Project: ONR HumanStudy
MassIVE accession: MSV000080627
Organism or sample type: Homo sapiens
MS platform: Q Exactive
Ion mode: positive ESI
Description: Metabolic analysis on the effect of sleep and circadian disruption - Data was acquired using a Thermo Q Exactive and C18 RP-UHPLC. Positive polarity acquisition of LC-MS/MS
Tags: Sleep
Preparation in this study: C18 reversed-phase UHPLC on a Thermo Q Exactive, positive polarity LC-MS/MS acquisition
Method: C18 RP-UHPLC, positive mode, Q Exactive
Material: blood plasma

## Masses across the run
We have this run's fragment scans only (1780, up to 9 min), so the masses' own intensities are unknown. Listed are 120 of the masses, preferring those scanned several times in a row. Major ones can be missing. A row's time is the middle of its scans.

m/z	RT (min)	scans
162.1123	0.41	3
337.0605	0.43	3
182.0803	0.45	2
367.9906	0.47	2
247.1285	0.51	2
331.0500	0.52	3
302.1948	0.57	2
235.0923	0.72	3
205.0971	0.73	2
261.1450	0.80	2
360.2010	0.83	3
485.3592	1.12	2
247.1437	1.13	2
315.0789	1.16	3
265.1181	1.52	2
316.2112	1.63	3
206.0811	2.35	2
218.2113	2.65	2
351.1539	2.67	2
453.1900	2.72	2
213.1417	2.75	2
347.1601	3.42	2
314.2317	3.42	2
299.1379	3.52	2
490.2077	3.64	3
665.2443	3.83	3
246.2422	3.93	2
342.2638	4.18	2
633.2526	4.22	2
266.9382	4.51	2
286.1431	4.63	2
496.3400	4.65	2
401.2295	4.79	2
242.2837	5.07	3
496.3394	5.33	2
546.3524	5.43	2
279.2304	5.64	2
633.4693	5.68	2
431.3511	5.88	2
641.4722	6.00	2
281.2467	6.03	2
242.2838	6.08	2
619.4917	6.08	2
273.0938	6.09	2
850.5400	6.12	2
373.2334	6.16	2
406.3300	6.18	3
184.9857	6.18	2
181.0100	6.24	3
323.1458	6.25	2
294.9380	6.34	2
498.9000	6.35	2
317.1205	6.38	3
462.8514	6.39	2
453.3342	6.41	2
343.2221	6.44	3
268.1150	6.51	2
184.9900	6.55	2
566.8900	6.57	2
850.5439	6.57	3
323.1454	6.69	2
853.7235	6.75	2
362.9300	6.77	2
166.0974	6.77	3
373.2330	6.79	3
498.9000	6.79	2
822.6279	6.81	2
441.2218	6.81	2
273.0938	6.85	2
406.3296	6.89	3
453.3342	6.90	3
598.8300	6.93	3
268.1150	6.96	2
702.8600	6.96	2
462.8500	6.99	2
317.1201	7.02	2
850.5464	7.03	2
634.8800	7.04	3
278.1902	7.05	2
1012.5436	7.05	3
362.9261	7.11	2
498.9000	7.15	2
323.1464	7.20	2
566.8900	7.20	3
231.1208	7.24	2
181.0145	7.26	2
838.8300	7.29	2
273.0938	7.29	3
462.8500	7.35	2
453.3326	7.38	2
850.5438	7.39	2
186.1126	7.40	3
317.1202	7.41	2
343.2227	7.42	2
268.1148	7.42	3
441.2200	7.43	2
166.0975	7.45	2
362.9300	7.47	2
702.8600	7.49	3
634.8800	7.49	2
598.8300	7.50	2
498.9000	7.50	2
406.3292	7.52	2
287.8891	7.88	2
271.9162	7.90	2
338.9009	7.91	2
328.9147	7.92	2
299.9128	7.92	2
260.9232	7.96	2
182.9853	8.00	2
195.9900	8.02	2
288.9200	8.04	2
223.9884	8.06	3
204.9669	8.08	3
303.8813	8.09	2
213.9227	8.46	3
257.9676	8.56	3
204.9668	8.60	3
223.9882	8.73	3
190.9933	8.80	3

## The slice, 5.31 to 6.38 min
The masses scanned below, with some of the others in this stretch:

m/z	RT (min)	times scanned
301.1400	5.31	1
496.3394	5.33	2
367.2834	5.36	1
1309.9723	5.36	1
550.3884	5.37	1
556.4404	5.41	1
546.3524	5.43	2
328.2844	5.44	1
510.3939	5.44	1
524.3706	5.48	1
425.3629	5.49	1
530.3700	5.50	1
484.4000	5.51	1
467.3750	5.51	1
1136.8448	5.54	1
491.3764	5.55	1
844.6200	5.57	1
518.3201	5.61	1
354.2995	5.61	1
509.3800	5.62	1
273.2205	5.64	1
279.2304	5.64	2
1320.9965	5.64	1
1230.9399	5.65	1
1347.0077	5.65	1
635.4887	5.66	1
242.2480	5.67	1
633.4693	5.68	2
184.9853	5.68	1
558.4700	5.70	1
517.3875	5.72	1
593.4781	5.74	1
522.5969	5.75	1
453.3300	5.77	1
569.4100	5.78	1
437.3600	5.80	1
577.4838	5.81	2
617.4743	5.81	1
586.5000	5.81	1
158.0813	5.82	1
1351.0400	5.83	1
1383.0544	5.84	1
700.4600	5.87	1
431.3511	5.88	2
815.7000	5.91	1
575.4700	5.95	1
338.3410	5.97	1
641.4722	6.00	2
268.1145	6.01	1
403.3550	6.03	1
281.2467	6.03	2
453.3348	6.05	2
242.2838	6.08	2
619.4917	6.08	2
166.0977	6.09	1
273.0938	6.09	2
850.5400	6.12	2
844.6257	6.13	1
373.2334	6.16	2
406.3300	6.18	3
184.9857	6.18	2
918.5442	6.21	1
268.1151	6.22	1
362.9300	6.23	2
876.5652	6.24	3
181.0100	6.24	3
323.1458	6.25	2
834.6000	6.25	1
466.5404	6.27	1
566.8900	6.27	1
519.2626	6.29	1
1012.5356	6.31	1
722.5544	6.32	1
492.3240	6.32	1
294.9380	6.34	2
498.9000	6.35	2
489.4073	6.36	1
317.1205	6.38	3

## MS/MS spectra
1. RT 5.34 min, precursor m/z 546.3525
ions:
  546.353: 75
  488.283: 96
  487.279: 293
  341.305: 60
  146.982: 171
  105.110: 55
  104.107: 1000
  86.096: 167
Composition C26H54NNaO7P+; not identified further. Estimated probability 1.00. Class: Glycerophospholipids.
Annotated peaks: 86.096 = C5H12N+ | 104.107 = C5H14NO+ | 146.982 = C2H5NaO4P+ | 341.305 = C21H41O3+ | 487.279 = C23H45NaO7P+ (C3H9N lost) | 546.353 = precursor

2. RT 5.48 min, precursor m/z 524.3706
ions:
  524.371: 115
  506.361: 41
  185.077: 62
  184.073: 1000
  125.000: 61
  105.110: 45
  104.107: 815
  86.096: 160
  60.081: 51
LPC 18:0, C26H54NO7P, [M+H]+; lysophosphatidylcholine by its class-specific fragments. Branching and the place of the chain on the backbone are not determined.
Annotated peaks: 60.081 = C3H10N+ | 86.096 = C5H12N+ | 104.107 = C5H14NO+ | 125.000 = C2H6O4P+ | 184.073 = C5H15NO4P+ | 506.361 = C26H53NO6P+ (H2O lost) | 524.371 = precursor

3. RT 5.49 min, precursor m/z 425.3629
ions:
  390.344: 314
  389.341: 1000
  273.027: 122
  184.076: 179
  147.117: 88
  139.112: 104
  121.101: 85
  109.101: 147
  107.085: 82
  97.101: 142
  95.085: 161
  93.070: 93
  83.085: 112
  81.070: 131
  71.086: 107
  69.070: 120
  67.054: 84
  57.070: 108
C26H49O4+; most likely C26H48O4 as [M+H]+. No structure assigned. Estimated probability 0.95. Class: Fatty Acyls.
Annotated peaks: 57.070 = C4H9+ | 67.054 = C5H7+ | 69.070 = C5H9+ | 71.086 = C5H11+ | 81.070 = C6H9+ | 83.085 = C6H11+ | 93.070 = C7H9+ | 95.085 = C7H11+ | 97.101 = C7H13+ | 107.085 = C8H11+ | 109.101 = C8H13+ | 121.101 = C9H13+ | 139.112 = C9H15O+ | 147.117 = C11H15+ | 389.341 = C26H45O2+ (2 H2O lost)

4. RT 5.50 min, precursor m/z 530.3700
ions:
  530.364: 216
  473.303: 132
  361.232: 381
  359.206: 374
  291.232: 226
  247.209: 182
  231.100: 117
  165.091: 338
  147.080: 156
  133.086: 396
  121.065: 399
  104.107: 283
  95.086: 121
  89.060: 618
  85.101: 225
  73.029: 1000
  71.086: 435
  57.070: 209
Composition C28H52NO8+; not identified further. Estimated probability 0.91.
Annotated peaks: 57.070 = C4H9+ | 71.086 = C5H11+ | 73.029 = C3H5O2+ | 85.101 = C6H13+ | 95.086 = C7H11+ | 121.065 = C8H9O+ | 147.080 = C10H11O+ | 165.091 = C10H13O2+ | 231.100 = C14H15O3+ | 291.232 = C19H31O2+ | 359.206 = C18H31O7+ | 530.364 = precursor

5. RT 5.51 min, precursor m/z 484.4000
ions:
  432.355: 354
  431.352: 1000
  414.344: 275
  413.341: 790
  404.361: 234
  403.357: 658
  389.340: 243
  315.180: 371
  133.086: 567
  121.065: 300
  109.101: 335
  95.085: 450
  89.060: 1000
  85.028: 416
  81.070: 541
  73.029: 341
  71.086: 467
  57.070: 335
C28H54NO5+; most likely C28H50O5 as [M+NH4]+. No structure assigned. Estimated probability 0.93.
Annotated peaks: 57.070 = C4H9+ | 71.086 = C5H11+ | 73.029 = C3H5O2+ | 81.070 = C6H9+ | 85.028 = C4H5O2+ | 95.085 = C7H11+ | 109.101 = C8H13+ | 121.065 = C8H9O+ | 389.340 = C26H45O2+ | 403.357 = C27H47O2+ | 413.341 = C28H45O2+ | 431.352 = C28H47O3+ (2 H2O + NH3 lost)

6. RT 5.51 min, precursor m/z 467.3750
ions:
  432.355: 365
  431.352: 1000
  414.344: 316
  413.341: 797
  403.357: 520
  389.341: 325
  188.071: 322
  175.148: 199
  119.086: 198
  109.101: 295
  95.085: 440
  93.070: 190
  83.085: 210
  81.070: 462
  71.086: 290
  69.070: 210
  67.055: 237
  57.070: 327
Elutes with scan 5, and together they fit one molecule, C28H50O5, as [M+NH4]+ there and [M+H]+ here. So this ion is probably C28H51O5+.
Annotated peaks: 57.070 = C4H9+ | 67.055 = C5H7+ | 69.070 = C5H9+ | 71.086 = C5H11+ | 81.070 = C6H9+ | 83.085 = C6H11+ | 93.070 = C7H9+ | 95.085 = C7H11+ | 109.101 = C8H13+ | 119.086 = C9H11+ | 175.148 = C13H19+ | 389.341 = C26H45O2+ (C2H6O3 lost) | 403.357 = C27H47O2+ (CH2O2 + H2O lost) | 413.341 = C28H45O2+ (3 H2O lost) | 431.352 = C28H47O3+ (2 H2O lost)

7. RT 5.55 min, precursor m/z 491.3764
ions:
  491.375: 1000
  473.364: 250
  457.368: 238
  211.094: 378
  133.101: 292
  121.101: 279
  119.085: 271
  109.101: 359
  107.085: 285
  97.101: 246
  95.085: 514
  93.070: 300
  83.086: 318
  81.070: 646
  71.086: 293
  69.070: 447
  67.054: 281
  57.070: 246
Composition C30H51O5+; not identified further. Estimated probability 1.00.
Annotated peaks: 57.070 = C4H9+ | 67.054 = C5H7+ | 69.070 = C5H9+ | 71.086 = C5H11+ | 81.070 = C6H9+ | 83.086 = C6H11+ | 93.070 = C7H9+ | 95.085 = C7H11+ | 97.101 = C7H13+ | 107.085 = C8H11+ | 109.101 = C8H13+ | 119.085 = C9H11+ | 121.101 = C9H13+ | 133.101 = C10H13+ | 473.364 = C30H49O4+ (H2O lost) | 491.375 = precursor

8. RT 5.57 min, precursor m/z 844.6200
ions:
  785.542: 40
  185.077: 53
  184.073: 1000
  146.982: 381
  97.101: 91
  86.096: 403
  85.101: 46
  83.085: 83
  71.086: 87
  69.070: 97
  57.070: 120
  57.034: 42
Composition C48H88NNaO7P+; not identified further. Estimated probability 0.94. Class: Glycerophospholipids. This ion alone may not settle the call.
Annotated peaks: 57.034 = C3H5O+ | 57.070 = C4H9+ | 69.070 = C5H9+ | 71.086 = C5H11+ | 83.085 = C6H11+ | 85.101 = C6H13+ | 86.096 = C5H12N+ | 97.101 = C7H13+ | 146.982 = C2H5NaO4P+ | 785.542 = C45H79NaO7P+ (C3H9N lost)

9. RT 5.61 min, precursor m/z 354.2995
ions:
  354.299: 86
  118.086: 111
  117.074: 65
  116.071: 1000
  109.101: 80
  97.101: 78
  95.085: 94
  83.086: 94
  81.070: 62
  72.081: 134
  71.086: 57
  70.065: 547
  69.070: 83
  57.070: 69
Composition C21H40NO3+; not identified further. Estimated probability 1.00. Class: Carboxylic acids and derivatives.
Annotated peaks: 57.070 = C4H9+ | 69.070 = C5H9+ | 70.065 = C4H8N+ | 71.086 = C5H11+ | 72.081 = C4H10N+ | 81.070 = C6H9+ | 83.086 = C6H11+ | 95.085 = C7H11+ | 97.101 = C7H13+ | 109.101 = C8H13+ | 116.071 = C5H10NO2+ | 118.086 = C5H12NO2+ | 354.299 = precursor

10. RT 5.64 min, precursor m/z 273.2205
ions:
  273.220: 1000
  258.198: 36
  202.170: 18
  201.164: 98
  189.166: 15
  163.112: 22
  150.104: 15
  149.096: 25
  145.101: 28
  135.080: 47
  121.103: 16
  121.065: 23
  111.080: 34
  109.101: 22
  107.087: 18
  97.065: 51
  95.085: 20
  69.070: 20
C19H29O+; most likely C19H28O as [M+H]+. No structure assigned. Estimated probability 0.90.
Annotated peaks: 69.070 = C5H9+ | 95.085 = C7H11+ | 97.065 = C6H9O+ | 107.087 = C8H11+ | 109.101 = C8H13+ | 111.080 = C7H11O+ | 121.065 = C8H9O+ | 135.080 = C9H11O+ | 145.101 = C11H13+ | 149.096 = C10H13O+ | 150.104 = C10H14O+• | 163.112 = C11H15O+ | 201.164 = C15H21+ (C4H8O lost) | 258.198 = C18H26O+• | 273.220 = precursor

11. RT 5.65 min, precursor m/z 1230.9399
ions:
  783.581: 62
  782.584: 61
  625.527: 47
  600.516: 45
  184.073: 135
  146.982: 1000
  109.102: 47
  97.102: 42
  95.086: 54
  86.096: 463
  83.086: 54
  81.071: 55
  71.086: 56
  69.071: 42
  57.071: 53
Low-mass fragments fit 95.086 C7H11+, 86.096 C5H12N+, 83.086 C6H11+, 81.071 C6H9+, 71.086 C5H11+, 57.071 C4H9+.

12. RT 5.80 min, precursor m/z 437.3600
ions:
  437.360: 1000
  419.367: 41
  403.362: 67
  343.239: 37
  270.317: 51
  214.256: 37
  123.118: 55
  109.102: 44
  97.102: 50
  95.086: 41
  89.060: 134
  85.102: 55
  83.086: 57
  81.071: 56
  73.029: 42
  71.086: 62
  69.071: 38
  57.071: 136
Low-mass fragments fit 123.118 C9H15+, 97.102 C7H13+, 95.086 C7H11+, 89.060 C4H9O2+, 85.102 C6H13+, 83.086 C6H11+, 81.071 C6H9+, 73.029 C3H5O2+, 71.086 C5H11+, 69.071 C5H9+, 57.071 C4H9+.

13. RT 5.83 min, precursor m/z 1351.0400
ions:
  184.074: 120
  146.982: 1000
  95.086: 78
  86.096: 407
Low-mass fragments fit 95.086 C7H11+, 86.096 C5H12N+.

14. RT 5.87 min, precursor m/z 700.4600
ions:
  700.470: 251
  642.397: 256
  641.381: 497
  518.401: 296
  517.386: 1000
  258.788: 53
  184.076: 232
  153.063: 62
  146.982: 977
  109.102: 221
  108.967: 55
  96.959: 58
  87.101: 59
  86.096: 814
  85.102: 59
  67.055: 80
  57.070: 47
Low-mass fragments fit 86.096 C5H12N+, 85.102 C6H13+, 67.055 C5H7+.

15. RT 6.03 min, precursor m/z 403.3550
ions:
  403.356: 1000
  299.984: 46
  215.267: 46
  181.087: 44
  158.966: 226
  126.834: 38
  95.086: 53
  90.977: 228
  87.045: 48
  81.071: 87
Low-mass fragments fit 95.086 C7H11+, 87.045 C4H7O2+, 81.071 C6H9+.

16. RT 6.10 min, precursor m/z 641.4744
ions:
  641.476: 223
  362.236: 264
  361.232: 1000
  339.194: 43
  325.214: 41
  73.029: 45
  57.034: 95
Best ion formula, uncertain: C38H66NaO6+. This ion alone may not settle the call.

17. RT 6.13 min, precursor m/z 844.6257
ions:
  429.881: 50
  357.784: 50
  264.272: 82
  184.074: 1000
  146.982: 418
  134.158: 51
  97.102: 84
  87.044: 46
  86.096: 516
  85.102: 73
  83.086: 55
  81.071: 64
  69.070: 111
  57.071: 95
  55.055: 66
Low-mass fragments fit 97.102 C7H13+, 86.096 C5H12N+, 85.102 C6H13+, 83.086 C6H11+, 81.071 C6H9+, 69.070 C5H9+, 57.071 C4H9+, 55.055 C4H7+.

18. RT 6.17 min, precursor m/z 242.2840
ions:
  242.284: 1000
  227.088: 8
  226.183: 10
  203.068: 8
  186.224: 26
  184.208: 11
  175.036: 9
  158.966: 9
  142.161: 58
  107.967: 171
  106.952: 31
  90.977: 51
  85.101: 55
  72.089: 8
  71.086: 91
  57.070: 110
Composition C16H36N+; not identified further.

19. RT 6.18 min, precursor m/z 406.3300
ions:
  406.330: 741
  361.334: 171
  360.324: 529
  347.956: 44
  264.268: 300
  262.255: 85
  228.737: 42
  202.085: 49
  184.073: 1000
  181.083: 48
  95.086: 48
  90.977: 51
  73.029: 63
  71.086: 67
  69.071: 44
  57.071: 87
Losses from the precursor: CH2O2 to 360.324. Low-mass fragments fit 73.029 C3H5O2+, 71.086 C5H11+, 57.071 C4H9+.

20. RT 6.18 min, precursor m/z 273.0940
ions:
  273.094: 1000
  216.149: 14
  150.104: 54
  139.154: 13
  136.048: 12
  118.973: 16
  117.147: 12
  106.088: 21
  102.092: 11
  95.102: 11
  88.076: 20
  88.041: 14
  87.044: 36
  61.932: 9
Best ion formula, uncertain: C10H18NaO7+. This ion alone may not settle the call.

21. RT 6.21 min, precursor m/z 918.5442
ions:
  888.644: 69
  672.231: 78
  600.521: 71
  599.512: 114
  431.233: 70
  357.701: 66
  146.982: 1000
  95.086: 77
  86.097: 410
Low-mass fragments fit 95.086 C7H11+, 86.097 C5H12N+.

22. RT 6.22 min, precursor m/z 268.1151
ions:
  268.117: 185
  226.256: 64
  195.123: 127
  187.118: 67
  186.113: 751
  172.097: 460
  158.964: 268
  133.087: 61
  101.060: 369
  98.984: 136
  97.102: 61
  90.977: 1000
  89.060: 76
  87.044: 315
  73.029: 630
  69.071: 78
Low-mass fragments fit 133.087 C6H13O3+, 97.102 C7H13+, 89.060 C4H9O2+, 87.044 C4H7O2+, 73.029 C3H5O2+, 69.071 C5H9+.

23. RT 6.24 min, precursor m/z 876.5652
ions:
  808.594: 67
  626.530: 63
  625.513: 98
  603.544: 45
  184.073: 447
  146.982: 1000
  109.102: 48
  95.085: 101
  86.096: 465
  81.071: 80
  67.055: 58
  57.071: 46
Low-mass fragments fit 95.085 C7H11+, 86.096 C5H12N+, 81.071 C6H9+, 67.055 C5H7+.

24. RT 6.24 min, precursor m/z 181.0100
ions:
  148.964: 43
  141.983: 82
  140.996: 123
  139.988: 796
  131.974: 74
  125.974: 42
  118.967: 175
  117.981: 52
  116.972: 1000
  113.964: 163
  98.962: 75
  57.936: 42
Likely inorganic or metal-containing ion. A better scan would help confirm this. Estimated probability 0.53.

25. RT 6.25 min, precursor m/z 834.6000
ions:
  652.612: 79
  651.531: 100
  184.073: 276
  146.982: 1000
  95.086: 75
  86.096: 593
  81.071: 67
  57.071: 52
C46H86NNaO8P+; most likely C46H86NO8P as [M+Na]+. No structure assigned. Estimated probability 0.81. Class: Glycerophospholipids.
Annotated peaks: 57.071 = C4H9+ | 81.071 = C6H9+ | 86.096 = C5H12N+ | 95.086 = C7H11+ | 146.982 = C2H5NaO4P+

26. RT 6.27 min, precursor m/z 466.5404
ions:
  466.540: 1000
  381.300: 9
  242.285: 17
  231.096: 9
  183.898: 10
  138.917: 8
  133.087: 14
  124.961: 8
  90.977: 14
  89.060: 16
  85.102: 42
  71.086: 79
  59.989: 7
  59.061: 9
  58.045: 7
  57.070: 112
Low-mass fragments fit 133.087 C6H13O3+, 89.060 C4H9O2+, 85.102 C6H13+, 71.086 C5H11+, 59.061 C2H7N2+, 57.070 C4H9+.

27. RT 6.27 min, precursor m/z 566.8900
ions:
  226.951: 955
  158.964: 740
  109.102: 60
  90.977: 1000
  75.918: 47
Likely salt cluster ion. Estimated probability 0.80.

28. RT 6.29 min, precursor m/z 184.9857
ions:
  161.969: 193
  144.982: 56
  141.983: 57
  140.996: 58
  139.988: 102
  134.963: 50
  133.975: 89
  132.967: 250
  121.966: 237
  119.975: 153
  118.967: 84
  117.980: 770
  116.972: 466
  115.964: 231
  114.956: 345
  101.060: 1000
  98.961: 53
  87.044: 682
Likely inorganic or metal-containing ion. Estimated probability 0.80.

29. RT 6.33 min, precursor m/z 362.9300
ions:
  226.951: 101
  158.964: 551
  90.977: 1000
Likely salt cluster ion. Estimated probability 0.97.

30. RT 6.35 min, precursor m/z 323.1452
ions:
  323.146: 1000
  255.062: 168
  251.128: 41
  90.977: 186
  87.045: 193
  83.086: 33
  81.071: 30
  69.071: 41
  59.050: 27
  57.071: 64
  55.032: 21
Low-mass fragments fit 87.045 C4H7O2+, 83.086 C6H11+, 81.071 C6H9+, 69.071 C5H9+, 59.050 C3H7O+, 57.071 C4H9+.

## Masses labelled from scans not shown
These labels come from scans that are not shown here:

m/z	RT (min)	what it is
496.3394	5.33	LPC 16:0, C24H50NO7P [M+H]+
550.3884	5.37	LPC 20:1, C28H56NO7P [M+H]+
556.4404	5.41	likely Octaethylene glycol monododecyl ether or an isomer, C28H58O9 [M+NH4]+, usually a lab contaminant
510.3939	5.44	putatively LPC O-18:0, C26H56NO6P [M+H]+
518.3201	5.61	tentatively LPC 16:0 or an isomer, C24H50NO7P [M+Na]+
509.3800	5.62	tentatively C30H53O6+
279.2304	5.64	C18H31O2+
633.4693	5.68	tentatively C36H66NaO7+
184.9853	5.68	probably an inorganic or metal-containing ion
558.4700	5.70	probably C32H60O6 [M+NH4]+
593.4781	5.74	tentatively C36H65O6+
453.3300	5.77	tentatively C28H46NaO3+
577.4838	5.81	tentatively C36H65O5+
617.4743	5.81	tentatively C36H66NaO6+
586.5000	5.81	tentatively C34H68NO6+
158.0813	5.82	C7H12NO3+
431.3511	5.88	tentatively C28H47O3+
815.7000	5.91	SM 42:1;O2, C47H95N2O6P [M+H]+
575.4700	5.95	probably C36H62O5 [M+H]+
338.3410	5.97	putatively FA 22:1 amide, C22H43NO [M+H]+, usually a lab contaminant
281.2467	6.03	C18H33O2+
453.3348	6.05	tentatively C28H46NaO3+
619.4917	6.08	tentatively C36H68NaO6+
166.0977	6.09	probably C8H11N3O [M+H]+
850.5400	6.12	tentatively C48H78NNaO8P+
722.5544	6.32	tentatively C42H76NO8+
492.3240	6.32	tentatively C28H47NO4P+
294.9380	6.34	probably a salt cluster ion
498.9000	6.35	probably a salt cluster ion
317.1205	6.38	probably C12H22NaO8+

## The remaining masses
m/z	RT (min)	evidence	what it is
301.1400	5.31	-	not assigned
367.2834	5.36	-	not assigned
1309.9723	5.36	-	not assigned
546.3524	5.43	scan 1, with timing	probably [M+Na]+ of the molecule that gives 524.3706 (LPC 18:0)
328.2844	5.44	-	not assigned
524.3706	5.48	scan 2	LPC 18:0, C26H54NO7P [M+H]+
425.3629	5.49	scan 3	probably C26H48O4 [M+H]+
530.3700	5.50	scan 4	C28H52NO8+
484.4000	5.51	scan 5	probably C28H50O5 [M+NH4]+
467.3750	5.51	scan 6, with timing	probably [M+H]+ of the molecule that gives 484.4000 (C28H50O5)
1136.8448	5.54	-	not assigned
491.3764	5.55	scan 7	C30H51O5+
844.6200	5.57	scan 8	probably C48H88NNaO7P+
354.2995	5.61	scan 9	C21H40NO3+
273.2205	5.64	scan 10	probably C19H28O [M+H]+
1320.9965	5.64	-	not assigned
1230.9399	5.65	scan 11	not assigned
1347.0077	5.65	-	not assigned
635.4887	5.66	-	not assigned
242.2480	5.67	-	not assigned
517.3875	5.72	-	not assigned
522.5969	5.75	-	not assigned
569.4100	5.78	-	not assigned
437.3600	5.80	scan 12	not assigned
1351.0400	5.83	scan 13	not assigned
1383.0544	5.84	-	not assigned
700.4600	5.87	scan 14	not assigned
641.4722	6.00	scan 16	tentatively C38H66NaO6+
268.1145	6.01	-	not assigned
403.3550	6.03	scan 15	not assigned
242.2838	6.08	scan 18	probably C16H36N+
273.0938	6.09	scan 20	tentatively C10H18NaO7+
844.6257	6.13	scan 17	not assigned
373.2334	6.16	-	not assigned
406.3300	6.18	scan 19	not assigned
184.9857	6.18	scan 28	probably an inorganic or metal-containing ion
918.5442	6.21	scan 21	not assigned
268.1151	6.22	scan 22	not assigned
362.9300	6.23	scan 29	probably a salt cluster ion
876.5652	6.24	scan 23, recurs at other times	not assigned (perhaps background, or a peak's tail)
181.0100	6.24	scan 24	probably an inorganic or metal-containing ion
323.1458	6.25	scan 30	not assigned
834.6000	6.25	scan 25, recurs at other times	probably C46H86NO8P [M+Na]+ (perhaps background, or a peak's tail)
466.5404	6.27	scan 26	not assigned
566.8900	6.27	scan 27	probably a salt cluster ion
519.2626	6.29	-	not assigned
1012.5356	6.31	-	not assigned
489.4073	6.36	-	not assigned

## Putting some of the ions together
- At 5.48 min, 2 masses probably come from one molecule, LPC 18:0 (C26H54NO7P): 524.3706 [M+H]+ and 546.3524 [M+Na]+.
- At 5.51 min, 2 masses probably come from one molecule, C28H50O5: 484.4000 [M+NH4]+ and 467.3750 [M+H]+.